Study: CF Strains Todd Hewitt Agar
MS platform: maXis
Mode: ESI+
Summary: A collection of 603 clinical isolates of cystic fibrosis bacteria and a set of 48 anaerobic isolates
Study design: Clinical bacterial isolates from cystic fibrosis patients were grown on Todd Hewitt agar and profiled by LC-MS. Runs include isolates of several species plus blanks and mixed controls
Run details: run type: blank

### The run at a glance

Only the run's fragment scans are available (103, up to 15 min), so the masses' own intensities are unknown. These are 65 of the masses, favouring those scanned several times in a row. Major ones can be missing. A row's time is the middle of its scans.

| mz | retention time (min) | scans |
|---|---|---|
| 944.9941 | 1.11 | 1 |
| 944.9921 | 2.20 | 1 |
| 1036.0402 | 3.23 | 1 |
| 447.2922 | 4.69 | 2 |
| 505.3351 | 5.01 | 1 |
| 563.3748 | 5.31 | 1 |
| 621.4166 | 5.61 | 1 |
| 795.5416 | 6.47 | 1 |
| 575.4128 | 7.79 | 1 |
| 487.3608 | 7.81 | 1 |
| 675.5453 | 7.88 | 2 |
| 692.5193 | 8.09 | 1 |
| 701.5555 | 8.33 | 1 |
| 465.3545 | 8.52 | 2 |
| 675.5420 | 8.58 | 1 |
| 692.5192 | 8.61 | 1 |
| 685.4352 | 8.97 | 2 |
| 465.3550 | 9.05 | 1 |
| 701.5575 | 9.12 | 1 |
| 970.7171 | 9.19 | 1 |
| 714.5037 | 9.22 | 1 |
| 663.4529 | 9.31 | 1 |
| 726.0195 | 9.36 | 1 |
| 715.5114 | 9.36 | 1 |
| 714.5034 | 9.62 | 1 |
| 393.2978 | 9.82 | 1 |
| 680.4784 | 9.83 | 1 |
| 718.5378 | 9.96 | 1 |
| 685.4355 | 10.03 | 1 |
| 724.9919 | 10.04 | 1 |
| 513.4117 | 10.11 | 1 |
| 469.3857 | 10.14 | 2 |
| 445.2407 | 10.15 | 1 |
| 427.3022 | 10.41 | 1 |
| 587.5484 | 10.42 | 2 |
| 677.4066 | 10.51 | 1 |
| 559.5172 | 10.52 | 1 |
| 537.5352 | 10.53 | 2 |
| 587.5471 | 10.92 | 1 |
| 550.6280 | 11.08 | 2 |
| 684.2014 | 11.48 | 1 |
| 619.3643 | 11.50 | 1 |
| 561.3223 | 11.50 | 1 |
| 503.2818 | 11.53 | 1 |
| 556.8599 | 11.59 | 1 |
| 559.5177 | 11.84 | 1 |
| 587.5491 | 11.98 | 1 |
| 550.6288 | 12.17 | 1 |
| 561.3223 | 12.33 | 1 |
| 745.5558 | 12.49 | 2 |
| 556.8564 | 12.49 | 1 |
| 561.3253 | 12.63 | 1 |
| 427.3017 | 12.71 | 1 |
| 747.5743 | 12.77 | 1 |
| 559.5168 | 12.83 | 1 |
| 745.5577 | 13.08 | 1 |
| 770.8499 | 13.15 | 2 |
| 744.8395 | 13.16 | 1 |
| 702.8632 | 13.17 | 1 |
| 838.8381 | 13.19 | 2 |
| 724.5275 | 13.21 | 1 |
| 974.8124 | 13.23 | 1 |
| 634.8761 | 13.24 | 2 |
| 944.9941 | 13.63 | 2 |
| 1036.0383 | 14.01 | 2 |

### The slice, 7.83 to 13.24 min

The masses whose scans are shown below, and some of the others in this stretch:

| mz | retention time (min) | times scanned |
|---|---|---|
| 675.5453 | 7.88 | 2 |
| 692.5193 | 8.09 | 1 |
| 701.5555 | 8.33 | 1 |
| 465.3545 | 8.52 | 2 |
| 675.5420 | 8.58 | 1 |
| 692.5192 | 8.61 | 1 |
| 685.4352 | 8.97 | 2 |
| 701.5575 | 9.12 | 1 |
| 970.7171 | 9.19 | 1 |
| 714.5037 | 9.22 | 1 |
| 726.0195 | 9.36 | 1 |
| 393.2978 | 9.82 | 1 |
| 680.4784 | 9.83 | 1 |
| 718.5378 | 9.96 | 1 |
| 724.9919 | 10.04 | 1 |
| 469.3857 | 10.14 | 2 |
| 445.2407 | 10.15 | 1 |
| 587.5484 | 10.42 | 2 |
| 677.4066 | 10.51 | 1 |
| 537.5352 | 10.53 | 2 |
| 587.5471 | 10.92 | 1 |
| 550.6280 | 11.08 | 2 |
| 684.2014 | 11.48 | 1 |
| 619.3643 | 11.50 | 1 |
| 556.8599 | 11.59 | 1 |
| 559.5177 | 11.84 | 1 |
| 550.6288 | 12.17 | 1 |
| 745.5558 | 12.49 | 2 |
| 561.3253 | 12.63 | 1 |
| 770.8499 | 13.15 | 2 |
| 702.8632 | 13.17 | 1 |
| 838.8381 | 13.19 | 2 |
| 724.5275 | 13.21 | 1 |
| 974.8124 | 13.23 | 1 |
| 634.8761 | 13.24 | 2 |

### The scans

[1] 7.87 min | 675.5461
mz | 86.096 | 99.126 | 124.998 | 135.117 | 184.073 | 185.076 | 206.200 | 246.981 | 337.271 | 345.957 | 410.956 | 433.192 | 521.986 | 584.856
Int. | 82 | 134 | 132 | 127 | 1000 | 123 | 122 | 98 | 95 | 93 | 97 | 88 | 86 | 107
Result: Level 3: SM 32:1;O2 | C37H75N2O6P | [M+H]+. Sum composition; the individual chains are not resolved.
Peak formulas, by exact mass:
- 184.073 C5H15NO4P+
- 135.117 C10H15+
- 124.998 C4HN2O3+
- 86.096 C5H12N+

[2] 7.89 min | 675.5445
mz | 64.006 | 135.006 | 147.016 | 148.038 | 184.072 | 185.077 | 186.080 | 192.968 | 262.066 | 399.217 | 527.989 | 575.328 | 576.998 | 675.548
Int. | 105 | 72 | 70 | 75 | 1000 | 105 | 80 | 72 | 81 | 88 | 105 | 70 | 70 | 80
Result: Fragments are those of a sphingomyelin. Mass fits SM 32:1;O2, C37H75N2O6P, as [M+H]+. Only the total of carbons and double bonds is known.
Peak formulas, by exact mass:
- 675.548 C37H76N2O6P+ (precursor)
- 184.072 C5H15NO4P+
- 148.038 C8H6NO2+

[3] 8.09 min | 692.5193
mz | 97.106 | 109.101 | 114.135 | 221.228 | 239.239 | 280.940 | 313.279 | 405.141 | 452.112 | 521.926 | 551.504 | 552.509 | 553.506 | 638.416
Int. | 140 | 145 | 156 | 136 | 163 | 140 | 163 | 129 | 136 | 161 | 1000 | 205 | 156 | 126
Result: [M+H]+ of PE 32:0, C37H74NO8P (rule-based lipid annotation).
Peak formulas, by exact mass:
- 551.504 C35H67O4+
- 109.101 C8H13+

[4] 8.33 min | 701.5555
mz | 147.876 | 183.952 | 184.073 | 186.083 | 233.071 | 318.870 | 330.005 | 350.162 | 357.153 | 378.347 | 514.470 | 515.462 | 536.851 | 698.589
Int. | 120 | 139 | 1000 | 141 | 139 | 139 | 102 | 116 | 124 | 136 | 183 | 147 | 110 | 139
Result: sphingomyelin; SM 34:2;O2; C39H77N2O6P; [M+H]+. Sum composition; the individual chains are not resolved.
Peak formulas, by exact mass:
- 184.073 C5H15NO4P+

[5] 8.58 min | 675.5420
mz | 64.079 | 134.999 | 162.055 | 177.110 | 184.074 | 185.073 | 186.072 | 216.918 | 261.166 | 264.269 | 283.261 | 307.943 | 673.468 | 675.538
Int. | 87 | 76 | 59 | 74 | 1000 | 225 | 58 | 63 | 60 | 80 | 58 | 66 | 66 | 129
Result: SM 32:1;O2, C37H75N2O6P, [M+H]+; sphingomyelin by its class-specific fragments.
Peak formulas, by exact mass:
- 675.538 C37H76N2O6P+ (precursor)
- 283.261 C18H35O2+
- 264.269 C18H34N+
- 162.055 C9H8NO2+

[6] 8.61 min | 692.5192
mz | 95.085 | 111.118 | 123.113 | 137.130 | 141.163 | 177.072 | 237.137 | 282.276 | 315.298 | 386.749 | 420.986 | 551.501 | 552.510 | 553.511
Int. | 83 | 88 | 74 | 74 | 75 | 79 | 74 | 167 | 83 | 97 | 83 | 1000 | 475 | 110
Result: phosphatidylethanolamine; PE 32:0; C37H74NO8P; [M+H]+.
Peak formulas, by exact mass:
- 551.501 C35H67O4+
- 282.276 C18H36NO+
- 141.163 C10H21+
- 111.118 C8H15+
- 95.085 C7H11+

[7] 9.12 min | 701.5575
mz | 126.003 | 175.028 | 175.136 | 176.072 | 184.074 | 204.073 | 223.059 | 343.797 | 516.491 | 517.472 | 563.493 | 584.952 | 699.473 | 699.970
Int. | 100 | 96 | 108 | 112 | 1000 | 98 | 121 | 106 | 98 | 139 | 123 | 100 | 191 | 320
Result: Level 3: SM 34:2;O2 | C39H77N2O6P | [M+H]+. Sum composition; the individual chains are not resolved.

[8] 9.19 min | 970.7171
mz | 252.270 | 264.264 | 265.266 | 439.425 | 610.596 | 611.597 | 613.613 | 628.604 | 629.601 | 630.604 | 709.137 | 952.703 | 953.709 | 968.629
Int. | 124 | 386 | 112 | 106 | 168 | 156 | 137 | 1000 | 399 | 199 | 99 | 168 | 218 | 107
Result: Ion C54H100NO13+, likely [M+H]+ of C54H99NO13; structure open. (p = 0.90).
Peak formulas, by exact mass:
- 952.703 C54H98NO12+ loss of H2O
- 629.601 C39H81O5+
- 628.604 C42H78NO2+
- 613.613 C39H81O4+
- 611.597 C39H79O4+
- 439.425 C32H55+

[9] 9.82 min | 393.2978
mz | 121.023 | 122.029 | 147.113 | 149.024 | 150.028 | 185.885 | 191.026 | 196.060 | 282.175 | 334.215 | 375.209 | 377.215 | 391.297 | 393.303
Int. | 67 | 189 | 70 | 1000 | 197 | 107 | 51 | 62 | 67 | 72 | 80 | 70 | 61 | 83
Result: Tentative composition C22H42NaO4+. This scan alone may not settle the call.

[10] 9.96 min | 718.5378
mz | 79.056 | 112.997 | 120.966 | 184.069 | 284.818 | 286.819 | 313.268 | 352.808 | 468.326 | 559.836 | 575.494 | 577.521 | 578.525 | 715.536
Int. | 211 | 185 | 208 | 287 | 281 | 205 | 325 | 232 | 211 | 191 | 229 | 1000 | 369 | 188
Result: Composition C39H77NO8P+; not identified further.

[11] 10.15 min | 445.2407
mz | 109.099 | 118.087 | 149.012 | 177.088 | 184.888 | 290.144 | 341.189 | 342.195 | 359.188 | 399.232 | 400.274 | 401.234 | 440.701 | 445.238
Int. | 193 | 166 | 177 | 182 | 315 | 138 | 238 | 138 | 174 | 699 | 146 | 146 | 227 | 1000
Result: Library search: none. No confident formula. Mass differences fit CH2O2 to 399.232. Fragments with one fitting formula: 118.087 C5H12NO2+.

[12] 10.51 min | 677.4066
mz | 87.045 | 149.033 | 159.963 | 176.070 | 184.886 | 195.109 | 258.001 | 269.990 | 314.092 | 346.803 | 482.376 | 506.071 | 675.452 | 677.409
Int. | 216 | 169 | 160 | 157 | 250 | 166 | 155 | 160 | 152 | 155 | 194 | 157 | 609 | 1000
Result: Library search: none. No confident formula. Fragments with one fitting formula: 87.045 C4H7O2+.

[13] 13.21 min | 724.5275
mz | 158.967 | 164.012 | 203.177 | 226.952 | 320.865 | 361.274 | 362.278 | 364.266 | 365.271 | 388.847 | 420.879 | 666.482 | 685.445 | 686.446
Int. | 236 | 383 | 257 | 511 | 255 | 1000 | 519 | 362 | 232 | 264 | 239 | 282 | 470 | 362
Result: Tentative composition C41H75NO7P+.

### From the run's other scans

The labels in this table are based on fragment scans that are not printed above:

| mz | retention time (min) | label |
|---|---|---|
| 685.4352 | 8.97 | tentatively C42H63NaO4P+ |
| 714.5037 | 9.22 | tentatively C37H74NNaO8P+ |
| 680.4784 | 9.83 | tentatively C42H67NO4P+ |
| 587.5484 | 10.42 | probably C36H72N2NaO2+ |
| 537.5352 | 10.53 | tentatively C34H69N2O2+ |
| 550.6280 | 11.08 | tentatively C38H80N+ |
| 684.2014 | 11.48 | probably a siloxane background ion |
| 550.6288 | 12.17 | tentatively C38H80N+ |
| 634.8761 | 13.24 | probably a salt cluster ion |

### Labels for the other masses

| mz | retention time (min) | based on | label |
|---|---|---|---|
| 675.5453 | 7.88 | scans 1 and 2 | SM 32:1;O2, C37H75N2O6P [M+H]+ |
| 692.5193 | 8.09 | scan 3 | PE 32:0, C37H74NO8P [M+H]+ |
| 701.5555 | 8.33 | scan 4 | SM 34:2;O2, C39H77N2O6P [M+H]+ |
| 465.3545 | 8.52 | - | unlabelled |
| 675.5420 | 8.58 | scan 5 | SM 32:1;O2, C37H75N2O6P [M+H]+ |
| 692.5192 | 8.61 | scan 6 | PE 32:0, C37H74NO8P [M+H]+ |
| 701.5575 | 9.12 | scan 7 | SM 34:2;O2, C39H77N2O6P [M+H]+ |
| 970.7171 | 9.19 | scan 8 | probably C54H99NO13 [M+H]+ |
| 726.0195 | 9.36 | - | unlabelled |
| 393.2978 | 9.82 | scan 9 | tentatively C22H42NaO4+ |
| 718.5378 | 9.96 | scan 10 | probably C39H77NO8P+ |
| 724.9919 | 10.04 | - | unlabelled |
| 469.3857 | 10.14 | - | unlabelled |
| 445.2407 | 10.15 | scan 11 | unlabelled |
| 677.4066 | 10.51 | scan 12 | unlabelled |
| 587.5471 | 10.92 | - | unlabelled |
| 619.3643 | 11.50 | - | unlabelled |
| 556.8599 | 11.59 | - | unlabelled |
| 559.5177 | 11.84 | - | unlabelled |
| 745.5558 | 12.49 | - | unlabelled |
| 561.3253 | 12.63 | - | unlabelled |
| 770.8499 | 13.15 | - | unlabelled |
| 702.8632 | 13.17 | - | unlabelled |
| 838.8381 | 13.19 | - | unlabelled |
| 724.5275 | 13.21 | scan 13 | tentatively C41H75NO7P+ |
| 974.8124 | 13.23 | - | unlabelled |